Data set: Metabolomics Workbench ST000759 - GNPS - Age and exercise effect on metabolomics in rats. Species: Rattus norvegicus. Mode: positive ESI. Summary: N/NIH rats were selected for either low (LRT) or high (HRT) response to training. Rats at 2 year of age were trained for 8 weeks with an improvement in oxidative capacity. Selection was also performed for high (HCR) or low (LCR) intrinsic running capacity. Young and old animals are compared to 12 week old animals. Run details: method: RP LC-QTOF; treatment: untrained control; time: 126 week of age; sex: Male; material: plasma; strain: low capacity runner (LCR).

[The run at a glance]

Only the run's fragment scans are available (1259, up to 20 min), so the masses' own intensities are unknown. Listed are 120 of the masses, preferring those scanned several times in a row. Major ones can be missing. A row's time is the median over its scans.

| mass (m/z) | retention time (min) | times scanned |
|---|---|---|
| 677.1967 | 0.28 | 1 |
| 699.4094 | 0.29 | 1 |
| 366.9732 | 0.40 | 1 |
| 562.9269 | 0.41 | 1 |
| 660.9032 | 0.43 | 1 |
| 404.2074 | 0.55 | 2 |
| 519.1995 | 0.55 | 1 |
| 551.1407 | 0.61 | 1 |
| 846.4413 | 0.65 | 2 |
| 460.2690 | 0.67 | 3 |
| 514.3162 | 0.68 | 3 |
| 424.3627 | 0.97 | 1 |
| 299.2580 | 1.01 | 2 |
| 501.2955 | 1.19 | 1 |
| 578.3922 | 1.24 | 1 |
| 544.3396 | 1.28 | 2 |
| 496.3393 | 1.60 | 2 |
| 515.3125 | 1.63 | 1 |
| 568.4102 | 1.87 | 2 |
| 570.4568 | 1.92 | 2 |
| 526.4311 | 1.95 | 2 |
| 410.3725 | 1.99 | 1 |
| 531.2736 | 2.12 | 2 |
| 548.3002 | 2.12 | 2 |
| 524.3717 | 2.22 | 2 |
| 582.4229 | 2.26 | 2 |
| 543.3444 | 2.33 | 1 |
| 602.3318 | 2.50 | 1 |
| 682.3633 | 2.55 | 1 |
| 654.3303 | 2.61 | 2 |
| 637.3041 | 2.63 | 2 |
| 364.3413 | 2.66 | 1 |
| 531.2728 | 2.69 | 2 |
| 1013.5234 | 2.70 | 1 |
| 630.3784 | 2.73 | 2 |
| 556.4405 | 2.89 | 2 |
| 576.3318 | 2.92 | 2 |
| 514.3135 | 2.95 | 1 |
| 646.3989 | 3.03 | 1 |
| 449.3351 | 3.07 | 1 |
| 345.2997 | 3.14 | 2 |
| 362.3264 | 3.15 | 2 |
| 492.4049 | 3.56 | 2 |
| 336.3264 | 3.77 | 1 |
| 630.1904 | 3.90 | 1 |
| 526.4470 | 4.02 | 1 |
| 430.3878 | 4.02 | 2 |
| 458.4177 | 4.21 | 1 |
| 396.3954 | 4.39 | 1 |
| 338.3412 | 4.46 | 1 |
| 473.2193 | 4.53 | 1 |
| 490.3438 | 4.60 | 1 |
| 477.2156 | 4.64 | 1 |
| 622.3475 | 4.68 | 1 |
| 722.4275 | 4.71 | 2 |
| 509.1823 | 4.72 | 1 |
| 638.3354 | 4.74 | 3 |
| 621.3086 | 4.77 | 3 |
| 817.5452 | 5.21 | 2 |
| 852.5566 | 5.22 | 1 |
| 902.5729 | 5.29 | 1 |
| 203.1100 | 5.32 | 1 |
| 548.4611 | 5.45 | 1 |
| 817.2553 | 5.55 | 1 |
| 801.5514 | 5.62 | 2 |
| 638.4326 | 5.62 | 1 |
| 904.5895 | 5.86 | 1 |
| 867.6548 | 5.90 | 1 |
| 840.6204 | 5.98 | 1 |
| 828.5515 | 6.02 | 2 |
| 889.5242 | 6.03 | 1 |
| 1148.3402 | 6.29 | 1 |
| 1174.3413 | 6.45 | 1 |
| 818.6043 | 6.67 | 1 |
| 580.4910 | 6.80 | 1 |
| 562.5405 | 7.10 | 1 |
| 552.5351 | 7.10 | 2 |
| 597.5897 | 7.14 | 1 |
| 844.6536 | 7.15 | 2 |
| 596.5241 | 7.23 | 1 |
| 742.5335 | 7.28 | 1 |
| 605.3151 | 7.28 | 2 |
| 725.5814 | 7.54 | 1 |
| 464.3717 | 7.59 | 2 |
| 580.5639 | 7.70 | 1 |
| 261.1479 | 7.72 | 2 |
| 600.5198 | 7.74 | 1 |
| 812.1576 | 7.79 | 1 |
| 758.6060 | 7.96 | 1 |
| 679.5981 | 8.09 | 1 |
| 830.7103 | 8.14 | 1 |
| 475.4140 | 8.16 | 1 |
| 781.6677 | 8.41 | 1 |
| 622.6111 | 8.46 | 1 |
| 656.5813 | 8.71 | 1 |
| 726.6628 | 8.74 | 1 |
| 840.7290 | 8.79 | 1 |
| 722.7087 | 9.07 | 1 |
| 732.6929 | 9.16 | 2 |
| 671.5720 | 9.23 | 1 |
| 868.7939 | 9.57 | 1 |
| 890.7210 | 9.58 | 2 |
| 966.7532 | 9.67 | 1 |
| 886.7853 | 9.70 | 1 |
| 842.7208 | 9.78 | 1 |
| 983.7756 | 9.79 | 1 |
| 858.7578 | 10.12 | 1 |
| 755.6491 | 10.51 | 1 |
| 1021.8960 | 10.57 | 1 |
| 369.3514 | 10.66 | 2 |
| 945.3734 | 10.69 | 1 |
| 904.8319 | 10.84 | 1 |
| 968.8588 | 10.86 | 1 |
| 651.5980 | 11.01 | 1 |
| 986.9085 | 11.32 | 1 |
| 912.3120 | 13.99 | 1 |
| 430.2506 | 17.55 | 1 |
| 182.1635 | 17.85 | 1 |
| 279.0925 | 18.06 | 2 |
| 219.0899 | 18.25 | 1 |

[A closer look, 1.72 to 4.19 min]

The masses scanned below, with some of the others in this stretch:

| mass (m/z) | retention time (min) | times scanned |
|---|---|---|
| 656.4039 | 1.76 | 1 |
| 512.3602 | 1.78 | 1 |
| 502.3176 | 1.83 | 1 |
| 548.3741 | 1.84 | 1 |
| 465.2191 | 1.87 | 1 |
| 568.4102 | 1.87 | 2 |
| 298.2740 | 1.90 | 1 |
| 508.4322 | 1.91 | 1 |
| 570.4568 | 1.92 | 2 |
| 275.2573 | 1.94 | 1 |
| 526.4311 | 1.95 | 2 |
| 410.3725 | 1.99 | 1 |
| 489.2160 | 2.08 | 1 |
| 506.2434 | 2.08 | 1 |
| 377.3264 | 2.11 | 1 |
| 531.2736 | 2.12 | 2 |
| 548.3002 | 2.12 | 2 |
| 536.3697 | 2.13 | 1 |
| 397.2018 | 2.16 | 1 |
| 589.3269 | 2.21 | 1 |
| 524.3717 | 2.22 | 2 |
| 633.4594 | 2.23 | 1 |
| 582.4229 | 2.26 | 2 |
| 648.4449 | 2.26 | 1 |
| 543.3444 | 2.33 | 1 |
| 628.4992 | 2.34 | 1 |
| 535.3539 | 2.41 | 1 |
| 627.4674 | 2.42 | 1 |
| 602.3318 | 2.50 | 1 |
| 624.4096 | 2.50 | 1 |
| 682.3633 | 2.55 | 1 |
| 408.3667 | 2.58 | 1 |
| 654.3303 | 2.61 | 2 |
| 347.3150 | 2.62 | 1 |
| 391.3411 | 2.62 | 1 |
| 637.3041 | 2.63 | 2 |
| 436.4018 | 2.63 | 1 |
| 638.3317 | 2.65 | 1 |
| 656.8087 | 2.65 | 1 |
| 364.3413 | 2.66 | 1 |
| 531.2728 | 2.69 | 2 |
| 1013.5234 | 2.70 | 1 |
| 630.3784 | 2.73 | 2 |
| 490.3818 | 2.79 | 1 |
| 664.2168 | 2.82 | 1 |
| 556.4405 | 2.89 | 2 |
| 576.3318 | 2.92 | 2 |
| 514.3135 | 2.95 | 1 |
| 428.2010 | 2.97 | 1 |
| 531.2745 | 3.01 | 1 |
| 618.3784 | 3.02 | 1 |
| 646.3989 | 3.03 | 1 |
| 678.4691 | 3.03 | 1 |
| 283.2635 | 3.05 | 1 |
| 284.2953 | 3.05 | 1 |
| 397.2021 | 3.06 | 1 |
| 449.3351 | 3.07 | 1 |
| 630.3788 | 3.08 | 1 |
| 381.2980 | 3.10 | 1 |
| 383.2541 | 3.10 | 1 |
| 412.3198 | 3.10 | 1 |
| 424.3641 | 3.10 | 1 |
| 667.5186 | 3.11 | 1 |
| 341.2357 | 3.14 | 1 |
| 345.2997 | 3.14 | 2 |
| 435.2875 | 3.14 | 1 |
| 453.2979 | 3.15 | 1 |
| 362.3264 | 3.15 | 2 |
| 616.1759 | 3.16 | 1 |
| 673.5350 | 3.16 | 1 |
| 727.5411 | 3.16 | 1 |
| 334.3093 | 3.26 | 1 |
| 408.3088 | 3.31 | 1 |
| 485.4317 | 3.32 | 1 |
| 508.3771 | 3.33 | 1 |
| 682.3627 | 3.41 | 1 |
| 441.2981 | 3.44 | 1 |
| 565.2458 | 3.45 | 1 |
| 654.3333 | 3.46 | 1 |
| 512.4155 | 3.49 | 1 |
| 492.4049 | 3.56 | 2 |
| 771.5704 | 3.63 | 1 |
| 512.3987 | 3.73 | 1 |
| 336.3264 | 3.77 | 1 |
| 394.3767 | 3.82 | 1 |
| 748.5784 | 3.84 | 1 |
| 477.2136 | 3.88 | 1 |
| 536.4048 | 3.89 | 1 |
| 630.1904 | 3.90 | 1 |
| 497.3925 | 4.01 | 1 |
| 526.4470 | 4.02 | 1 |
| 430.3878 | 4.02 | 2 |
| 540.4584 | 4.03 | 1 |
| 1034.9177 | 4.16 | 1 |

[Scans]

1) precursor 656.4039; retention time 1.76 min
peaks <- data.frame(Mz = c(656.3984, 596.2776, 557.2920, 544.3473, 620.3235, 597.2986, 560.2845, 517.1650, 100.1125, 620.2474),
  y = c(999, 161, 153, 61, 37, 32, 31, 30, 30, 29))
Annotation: Small ions: 100.1125 C6H14N+. No formula scored well. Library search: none.

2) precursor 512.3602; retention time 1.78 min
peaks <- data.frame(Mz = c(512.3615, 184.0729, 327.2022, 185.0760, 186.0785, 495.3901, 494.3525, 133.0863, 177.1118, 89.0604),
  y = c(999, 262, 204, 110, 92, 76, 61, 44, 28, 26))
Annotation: Losses from the precursor: H2O to 494.3525. Small ions: 89.0604 C4H9O2+. No formula scored well. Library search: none.

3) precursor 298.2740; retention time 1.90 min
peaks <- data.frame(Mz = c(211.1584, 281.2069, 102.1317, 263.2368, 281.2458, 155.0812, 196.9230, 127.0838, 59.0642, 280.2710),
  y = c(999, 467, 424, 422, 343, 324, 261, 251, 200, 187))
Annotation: Losses from the precursor: H2O + NH3 to 263.2368. No formula scored well. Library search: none.

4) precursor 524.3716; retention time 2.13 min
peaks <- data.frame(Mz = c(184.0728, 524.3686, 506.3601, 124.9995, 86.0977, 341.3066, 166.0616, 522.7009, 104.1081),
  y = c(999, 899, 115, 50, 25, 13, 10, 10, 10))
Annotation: Composition C26H55NO7P+; not identified further. Class: Glycerophospholipids.
Annotated peaks: 124.9995 C2H6O4P+; 184.0728 C5H15NO4P+; 506.3601 C26H53NO6P+ (H2O lost); 524.3686 C26H55NO7P+ (precursor)

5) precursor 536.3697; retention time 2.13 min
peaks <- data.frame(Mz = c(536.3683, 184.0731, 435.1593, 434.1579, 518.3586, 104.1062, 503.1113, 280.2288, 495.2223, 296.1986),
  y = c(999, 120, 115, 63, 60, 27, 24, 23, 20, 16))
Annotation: [M+H]+ of LPC 19:1, C27H54NO7P (rule-based lipid annotation).
Annotated peaks: 104.1062 C5H14NO+; 184.0731 C5H15NO4P+; 280.2288 C17H30NO2+; 296.1986 C13H31NO4P+; 518.3586 C27H53NO6P+ (H2O lost); 536.3683 C27H55NO7P+ (precursor)

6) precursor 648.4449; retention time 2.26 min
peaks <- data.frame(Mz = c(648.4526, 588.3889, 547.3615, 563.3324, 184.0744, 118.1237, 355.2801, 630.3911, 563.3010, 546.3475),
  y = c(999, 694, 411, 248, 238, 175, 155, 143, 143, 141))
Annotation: Small ions: 118.1237 C6H16NO+. No formula scored well. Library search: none.

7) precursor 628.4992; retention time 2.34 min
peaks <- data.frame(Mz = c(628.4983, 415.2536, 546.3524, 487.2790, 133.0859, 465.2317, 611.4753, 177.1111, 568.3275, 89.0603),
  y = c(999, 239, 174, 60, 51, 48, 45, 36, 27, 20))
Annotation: Ion C32H70NO10+, likely [M+NH4]+ of C32H66O10; structure open. Class: Organooxygen compounds.
Annotated peaks: 89.0603 C4H9O2+; 133.0859 C6H13O3+; 177.1111 C8H17O4+; 415.2536 C18H39O10+; 611.4753 C32H67O10+ (NH3 lost); 628.4983 C32H70NO10+ (precursor)
Ranked candidates for C32H66O10 [M+NH4]+: CCCCCCCCCCCCCCOCCOCCOCCOCCOCCOCCOCCOCCOCCO 0.44; CCCCCCCCCCCCC(C)OCCOCCOCCOCCOCCOCCOCCOCCOCCO (in silico) 0.03; other 0.53

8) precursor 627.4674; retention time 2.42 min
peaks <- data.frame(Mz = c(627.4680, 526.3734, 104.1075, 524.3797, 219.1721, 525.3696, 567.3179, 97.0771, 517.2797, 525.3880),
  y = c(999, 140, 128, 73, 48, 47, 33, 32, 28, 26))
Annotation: Small ions: 104.1075 C5H14NO+, 97.0771 C5H9N2+. Often a marker: 104.1075 (choline); isomers are possible. No formula scored well. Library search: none.

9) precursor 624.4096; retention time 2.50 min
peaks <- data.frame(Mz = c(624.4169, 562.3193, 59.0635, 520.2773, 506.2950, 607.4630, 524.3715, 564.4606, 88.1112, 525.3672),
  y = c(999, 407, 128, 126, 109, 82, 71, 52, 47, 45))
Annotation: Small ions: 88.1112 C5H14N+. No formula scored well. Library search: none.

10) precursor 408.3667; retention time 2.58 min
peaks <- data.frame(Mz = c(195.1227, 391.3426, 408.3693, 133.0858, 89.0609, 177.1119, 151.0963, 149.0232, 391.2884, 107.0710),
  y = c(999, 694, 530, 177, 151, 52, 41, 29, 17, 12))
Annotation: Tentatively 2-[2-[2-(2-tetradecoxyethoxy)ethoxy]ethoxy]ethanol, CCCCCCCCCCCCCCOCCOCCOCCOCCO or a related isomer (C22H46O5, [M+NH4]+). Class: Organooxygen compounds.
Annotated peaks: 151.0963 C6H15O4+; 195.1227 C8H19O5+; 391.3426 C22H47O5+ (NH3 lost); 408.3693 C22H50NO5+ (precursor)

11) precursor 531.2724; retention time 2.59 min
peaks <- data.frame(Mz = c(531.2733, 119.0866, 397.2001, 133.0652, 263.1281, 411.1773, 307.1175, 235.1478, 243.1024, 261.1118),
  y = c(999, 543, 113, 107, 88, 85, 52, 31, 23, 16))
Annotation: Ion formula probably C33H39O6+. This ion alone may not settle the call.
Annotated peaks: 119.0866 C9H11+; 133.0652 C9H9O+; 235.1478 C18H19+; 243.1024 C15H15O3+; 263.1281 C15H19O4+; 307.1175 C16H19O6+; 397.2001 C24H29O5+; 531.2733 C33H39O6+ (precursor)

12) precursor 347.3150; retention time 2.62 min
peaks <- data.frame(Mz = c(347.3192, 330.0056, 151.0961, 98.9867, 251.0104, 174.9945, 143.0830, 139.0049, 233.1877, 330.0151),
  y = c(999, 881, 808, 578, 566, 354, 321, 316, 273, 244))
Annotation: Ion formula probably C20H43O4+. This scan alone may not settle the call.

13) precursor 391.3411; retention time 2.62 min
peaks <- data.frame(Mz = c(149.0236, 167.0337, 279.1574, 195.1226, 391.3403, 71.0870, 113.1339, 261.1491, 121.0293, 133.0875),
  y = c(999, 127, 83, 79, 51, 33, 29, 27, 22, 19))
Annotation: Appears at about the same time as scan 10, and together they fit one molecule, C22H46O5, as [M+NH4]+ there and [M+H]+ here. The ion is then C22H47O5+.

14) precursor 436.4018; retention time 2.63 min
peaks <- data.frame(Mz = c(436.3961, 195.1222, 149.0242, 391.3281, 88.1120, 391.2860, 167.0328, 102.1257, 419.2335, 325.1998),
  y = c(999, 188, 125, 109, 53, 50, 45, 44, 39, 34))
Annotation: Small ions: 88.1120 C5H14N+. No formula scored well. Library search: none.

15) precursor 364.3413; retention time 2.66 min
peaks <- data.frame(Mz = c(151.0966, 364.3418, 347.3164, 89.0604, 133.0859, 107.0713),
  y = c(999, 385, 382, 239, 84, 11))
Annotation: [M+NH4]+ of C20H42O4; probably 2-[2-(2-tetradecoxyethoxy)ethoxy]ethanol, CCCCCCCCCCCCCCOCCOCCOCCO or a near isomer. Class: Organooxygen compounds.
Annotated peaks: 151.0966 C6H15O4+; 347.3164 C20H43O4+ (NH3 lost); 364.3418 C20H46NO4+ (precursor)

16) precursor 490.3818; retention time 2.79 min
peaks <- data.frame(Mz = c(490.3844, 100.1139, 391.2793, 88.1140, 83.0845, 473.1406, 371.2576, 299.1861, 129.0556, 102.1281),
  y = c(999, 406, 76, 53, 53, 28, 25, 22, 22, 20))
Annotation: Small ions: 129.0556 C6H9O3+, 83.0845 C6H11+. No formula scored well. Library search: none.

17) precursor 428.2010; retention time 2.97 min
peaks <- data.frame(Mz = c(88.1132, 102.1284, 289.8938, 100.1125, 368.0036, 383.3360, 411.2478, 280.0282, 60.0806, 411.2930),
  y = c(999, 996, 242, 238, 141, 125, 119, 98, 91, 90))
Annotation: Small ions: 102.1284 C6H16N+, 100.1125 C6H14N+, 88.1132 C5H14N+, 60.0806 C3H10N+. Tentative formulas, best first: C31H26NO+, score 0.24. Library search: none.

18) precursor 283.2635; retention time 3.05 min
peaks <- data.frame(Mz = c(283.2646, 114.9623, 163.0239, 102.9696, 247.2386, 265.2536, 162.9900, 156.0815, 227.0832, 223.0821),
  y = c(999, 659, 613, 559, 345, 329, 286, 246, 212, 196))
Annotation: Losses from the precursor: H2O to 265.2536. No formula scored well. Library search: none.

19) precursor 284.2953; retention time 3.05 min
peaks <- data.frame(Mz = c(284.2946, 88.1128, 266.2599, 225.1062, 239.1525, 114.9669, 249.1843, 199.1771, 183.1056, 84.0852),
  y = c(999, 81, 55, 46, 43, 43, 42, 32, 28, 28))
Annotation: Ion formula probably C18H38NO+.

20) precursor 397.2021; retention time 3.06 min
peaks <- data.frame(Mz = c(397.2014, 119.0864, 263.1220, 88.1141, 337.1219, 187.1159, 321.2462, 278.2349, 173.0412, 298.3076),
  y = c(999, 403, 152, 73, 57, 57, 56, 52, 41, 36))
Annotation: Composition C24H29O5+; not identified further. This scan alone may not settle the call.

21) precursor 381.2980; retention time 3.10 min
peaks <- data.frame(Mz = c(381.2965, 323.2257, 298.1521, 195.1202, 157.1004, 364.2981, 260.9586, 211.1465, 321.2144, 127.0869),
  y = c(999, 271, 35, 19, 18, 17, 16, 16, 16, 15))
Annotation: Composition C21H42NaO4+; not identified further. This ion alone may not settle the call.

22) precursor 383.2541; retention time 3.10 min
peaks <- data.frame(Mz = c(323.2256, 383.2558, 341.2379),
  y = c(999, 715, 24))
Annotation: Ion formula probably C20H40KO4+. This ion alone may not settle the call. Much of the strong signal is not assigned to this ion.

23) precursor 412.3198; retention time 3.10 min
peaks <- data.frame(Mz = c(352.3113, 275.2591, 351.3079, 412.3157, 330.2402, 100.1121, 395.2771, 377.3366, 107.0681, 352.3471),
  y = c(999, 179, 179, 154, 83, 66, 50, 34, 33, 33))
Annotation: Small ions: 100.1121 C6H14N+. Tentative formulas, best first: C27H42NO2+, score 0.27. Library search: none.

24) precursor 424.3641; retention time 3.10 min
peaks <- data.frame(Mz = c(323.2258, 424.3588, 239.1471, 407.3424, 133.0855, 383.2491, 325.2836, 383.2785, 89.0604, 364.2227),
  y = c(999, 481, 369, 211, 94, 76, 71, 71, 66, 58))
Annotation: Composition C22H50NO6+; not identified further. This scan alone may not settle the call.

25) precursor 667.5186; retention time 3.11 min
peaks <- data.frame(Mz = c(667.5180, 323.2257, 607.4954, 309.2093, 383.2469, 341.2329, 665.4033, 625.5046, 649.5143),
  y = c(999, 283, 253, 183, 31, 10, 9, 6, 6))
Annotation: Tentative formulas, best first: C45H67N2O2+, score 0.11. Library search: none.

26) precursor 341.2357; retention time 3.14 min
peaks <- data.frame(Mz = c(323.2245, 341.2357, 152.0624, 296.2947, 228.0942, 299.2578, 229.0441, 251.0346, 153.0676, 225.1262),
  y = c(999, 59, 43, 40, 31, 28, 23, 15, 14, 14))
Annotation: Likely calcium adduct ion: CaC18H37O3+.

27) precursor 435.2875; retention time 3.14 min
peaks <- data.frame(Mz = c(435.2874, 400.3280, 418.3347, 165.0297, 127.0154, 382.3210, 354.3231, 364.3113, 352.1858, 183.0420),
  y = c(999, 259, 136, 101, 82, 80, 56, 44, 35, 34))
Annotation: Ion formula probably C22H44O6P+. This ion alone may not settle the call.

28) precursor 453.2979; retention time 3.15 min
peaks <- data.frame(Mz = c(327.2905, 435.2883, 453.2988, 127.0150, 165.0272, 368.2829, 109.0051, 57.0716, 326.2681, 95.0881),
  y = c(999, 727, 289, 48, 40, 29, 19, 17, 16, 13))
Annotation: Ion C22H46O7P+, likely [M+H]+ of C22H45O7P; structure open. Class: Glycerophospholipids.
Annotated peaks: 127.0150 C2H8O4P+; 327.2905 C20H39O3+; 435.2883 C22H44O6P+ (H2O lost); 453.2988 C22H46O7P+ (precursor)
Ranked candidates for C22H45O7P [M+H]+: CCCCCCCCCCCCCCCCC(=O)OCC(O)COP(=O)(OC)OC (in silico) 0.15; other 0.85

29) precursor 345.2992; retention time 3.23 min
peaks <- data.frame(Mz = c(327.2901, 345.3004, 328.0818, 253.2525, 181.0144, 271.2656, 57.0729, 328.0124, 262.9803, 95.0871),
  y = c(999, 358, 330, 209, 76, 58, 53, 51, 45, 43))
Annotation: Tentatively the lipid MG 17:0 (C20H40O4, [M+H]+). This scan alone may not settle the call.
Annotated peaks: 253.2525 C17H33O+ (C3H8O3 lost); 327.2901 C20H39O3+ (H2O lost); 345.3004 C20H41O4+ (precursor)

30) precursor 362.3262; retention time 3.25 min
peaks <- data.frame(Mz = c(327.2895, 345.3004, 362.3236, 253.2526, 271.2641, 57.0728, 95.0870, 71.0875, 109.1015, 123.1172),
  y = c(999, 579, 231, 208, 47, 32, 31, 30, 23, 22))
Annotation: Comes out with scan 29, and together they fit one molecule, C20H40O4, as [M+H]+ there and [M+NH4]+ here. Likely the lipid MG 17:0 (C20H40O4, [M+NH4]+).
Annotated peaks: 253.2526 C17H33O+; 271.2641 C17H35O2+ (C3H9NO2 lost); 327.2895 C20H39O3+ (H2O + NH3 lost); 345.3004 C20H41O4+ (NH3 lost); 362.3236 C20H44NO4+ (precursor)

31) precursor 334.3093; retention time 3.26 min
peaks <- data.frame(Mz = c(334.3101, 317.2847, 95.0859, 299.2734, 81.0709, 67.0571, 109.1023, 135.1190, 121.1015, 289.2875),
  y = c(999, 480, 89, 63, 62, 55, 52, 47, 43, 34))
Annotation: Composition C22H40NO+; not identified further.
Annotated peaks: 81.0709 C6H9+; 95.0859 C7H11+; 109.1023 C8H13+; 121.1015 C9H13+; 289.2875 C21H37+ (CH3NO lost); 299.2734 C22H35+ (H2O + NH3 lost); 317.2847 C22H37O+ (NH3 lost); 334.3101 C22H40NO+ (precursor)

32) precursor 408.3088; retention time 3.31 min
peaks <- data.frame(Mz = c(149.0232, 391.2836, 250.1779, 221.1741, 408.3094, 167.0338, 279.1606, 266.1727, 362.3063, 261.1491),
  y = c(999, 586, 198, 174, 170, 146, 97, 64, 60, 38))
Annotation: Ion C24H42NO4+, likely [M+NH4]+ of C24H38O4; structure open.
Annotated peaks: 149.0232 C8H5O3+; 167.0338 C8H7O4+; 221.1741 C11H25O4+; 279.1606 C16H23O4+; 362.3063 C23H40NO2+ (CH2O2 lost); 391.2836 C24H39O4+ (NH3 lost); 408.3094 C24H42NO4+ (precursor)

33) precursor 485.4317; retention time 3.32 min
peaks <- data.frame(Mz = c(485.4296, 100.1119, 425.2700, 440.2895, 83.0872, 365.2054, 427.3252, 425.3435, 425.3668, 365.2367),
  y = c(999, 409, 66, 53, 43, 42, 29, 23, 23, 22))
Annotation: Ion formula probably C28H57N2O4+. This scan alone may not settle the call.
Annotated peaks: 100.1119 C6H14N+; 485.4296 C28H57N2O4+ (precursor)

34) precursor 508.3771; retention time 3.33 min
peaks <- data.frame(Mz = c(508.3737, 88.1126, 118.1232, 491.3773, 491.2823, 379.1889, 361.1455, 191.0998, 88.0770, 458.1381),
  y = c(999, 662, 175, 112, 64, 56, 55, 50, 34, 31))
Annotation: Small ions: 118.1232 C6H16NO+, 88.1126 C5H14N+. Tentative formulas, best first: C33H50NO3+, score 0.43. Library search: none.

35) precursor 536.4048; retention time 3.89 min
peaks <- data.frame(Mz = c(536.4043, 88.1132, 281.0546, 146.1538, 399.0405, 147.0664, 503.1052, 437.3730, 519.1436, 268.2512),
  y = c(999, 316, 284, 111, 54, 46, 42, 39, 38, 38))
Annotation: Small ions: 146.1538 C8H20NO+, 88.1132 C5H14N+. No formula scored well. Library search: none.

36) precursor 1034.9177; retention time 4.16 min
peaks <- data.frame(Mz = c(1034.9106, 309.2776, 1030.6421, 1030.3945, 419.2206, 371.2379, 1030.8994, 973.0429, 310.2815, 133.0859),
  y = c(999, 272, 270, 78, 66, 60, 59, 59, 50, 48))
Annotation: No formula scored well. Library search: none.

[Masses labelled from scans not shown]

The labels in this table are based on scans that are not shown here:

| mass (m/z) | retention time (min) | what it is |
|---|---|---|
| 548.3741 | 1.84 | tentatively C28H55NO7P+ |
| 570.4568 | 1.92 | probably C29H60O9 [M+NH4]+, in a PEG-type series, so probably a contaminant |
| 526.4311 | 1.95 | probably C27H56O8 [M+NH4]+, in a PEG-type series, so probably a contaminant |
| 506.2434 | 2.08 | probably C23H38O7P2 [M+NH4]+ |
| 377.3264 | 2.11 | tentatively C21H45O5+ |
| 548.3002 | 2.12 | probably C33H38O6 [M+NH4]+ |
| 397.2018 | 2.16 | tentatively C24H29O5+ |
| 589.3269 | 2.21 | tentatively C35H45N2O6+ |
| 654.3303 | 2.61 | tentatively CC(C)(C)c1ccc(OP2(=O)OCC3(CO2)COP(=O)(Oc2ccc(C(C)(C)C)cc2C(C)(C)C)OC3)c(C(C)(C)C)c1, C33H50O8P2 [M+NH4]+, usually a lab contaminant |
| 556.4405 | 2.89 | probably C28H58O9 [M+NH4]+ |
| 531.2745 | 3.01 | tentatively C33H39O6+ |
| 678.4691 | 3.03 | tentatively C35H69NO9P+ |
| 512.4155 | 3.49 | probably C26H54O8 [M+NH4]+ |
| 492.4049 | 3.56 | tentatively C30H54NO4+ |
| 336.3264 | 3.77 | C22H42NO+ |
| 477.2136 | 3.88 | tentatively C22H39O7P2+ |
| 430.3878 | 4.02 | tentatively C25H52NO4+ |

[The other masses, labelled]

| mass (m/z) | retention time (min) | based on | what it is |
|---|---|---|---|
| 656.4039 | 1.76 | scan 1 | unassigned |
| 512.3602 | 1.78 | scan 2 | unassigned |
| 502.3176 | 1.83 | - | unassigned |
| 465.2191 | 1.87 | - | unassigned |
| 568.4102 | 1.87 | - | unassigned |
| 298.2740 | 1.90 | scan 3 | unassigned |
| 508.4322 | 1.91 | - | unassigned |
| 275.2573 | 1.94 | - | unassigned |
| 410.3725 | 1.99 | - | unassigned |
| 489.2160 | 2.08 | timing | probably [M+H]+ of the molecule that gives 506.2434 (C23H38O7P2) |
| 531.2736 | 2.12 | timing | probably [M+H]+ of the molecule that gives 548.3002 (C33H38O6) |
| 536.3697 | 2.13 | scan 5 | LPC 19:1, C27H54NO7P [M+H]+ |
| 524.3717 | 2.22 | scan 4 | C26H55NO7P+ |
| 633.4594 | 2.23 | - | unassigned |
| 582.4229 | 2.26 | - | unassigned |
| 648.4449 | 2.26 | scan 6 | unassigned |
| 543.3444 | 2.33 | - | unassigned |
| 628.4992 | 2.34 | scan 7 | probably C32H66O10 [M+NH4]+, in a PEG-type series, so probably a contaminant |
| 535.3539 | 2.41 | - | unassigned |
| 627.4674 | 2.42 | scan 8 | unassigned |
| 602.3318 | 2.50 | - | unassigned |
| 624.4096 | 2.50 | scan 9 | unassigned |
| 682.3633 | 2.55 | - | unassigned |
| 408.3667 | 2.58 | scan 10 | tentatively 2-[2-[2-(2-tetradecoxyethoxy)ethoxy]ethoxy]ethanol or an isomer, C22H46O5 [M+NH4]+, usually a lab contaminant |
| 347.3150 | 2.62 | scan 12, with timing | probably [M+H]+ of the molecule that gives 364.3413 (likely 2-[2-(2-tetradecoxyethoxy)ethoxy]ethanol or an isomer), usually a lab contaminant |
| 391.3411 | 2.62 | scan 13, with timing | probably [M+H]+ of the molecule that gives 408.3667 (C22H46O5), usually a lab contaminant |
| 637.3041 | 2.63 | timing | probably [M+H]+ of the molecule that gives 654.3303 (C33H50O8P2), usually a lab contaminant |
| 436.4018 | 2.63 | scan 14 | unassigned |
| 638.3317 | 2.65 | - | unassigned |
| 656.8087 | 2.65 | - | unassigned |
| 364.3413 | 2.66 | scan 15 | likely 2-[2-(2-tetradecoxyethoxy)ethoxy]ethanol or an isomer, C20H42O4 [M+NH4]+, usually a lab contaminant |
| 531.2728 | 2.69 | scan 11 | tentatively C33H39O6+ |
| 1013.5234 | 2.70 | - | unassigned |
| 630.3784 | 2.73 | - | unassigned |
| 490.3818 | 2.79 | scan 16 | unassigned |
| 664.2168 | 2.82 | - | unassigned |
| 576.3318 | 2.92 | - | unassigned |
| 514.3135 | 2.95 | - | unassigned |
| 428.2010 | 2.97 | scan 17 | unassigned |
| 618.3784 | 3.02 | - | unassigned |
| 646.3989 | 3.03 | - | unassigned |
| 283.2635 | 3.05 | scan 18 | unassigned |
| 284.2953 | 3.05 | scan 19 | tentatively C18H38NO+ |
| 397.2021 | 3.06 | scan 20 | probably C24H29O5+ |
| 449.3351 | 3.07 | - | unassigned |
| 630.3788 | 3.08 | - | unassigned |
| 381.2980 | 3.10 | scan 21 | probably C21H42NaO4+ |
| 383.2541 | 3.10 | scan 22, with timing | probably [M+K]+ of the molecule that gives 362.3264 (likely MG 17:0) |
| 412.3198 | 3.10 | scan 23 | unassigned |
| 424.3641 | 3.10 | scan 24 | probably C22H50NO6+ |
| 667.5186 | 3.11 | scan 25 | unassigned |
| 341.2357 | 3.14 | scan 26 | probably a calcium adduct ion |
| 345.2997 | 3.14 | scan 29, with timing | probably [M+H]+ of the molecule that gives 362.3264 (likely MG 17:0) |
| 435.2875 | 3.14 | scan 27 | tentatively C22H44O6P+ |
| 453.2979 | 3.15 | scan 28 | probably C22H45O7P [M+H]+ |
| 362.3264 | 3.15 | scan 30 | likely MG 17:0, C20H40O4 [M+NH4]+ |
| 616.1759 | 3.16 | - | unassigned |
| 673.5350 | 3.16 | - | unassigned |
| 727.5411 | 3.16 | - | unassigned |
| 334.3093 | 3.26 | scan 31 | C22H40NO+ |
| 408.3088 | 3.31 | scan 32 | probably C24H38O4 [M+NH4]+ |
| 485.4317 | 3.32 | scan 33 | tentatively C28H57N2O4+ |
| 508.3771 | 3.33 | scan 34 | unassigned |
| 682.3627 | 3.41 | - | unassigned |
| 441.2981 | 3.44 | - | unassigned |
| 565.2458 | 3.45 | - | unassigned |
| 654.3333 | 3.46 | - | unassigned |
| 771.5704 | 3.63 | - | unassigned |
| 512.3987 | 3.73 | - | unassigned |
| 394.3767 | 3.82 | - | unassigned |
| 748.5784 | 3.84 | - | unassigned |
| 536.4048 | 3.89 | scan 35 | unassigned |
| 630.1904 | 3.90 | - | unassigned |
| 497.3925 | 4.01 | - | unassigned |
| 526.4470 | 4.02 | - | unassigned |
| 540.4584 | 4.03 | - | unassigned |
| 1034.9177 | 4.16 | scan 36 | unassigned |

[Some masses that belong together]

- At 2.08 min, 2 masses probably come from one molecule, C23H38O7P2: 506.2434 [M+NH4]+ and 489.2160 [M+H]+.
- At 2.12 min, 2 masses probably come from one molecule, C33H38O6: 548.3002 [M+NH4]+ and 531.2736 [M+H]+.
- At 2.58 min, 2 masses probably come from one molecule, tentatively 2-[2-[2-(2-tetradecoxyethoxy)ethoxy]ethoxy]ethanol or an isomer (C22H46O5), usually a lab contaminant: 408.3667 [M+NH4]+ and 391.3411 [M+H]+.
- At 2.61 min, 2 masses probably come from one molecule, tentatively CC(C)(C)c1ccc(OP2(=O)OCC3(CO2)COP(=O)(Oc2ccc(C(C)(C)C)cc2C(C)(C)C)OC3)c(C(C)(C)C)c1 (C33H50O8P2), usually a lab contaminant: 654.3303 [M+NH4]+ and 637.3041 [M+H]+.
- At 2.66 min, 2 masses probably come from one molecule, likely 2-[2-(2-tetradecoxyethoxy)ethoxy]ethanol or an isomer (C20H42O4), usually a lab contaminant: 364.3413 [M+NH4]+ and 347.3150 [M+H]+.
- At 3.15 min, 3 masses probably come from one molecule, likely MG 17:0 (C20H40O4): 362.3264 [M+NH4]+, 345.2997 [M+H]+ and 383.2541 [M+K]+.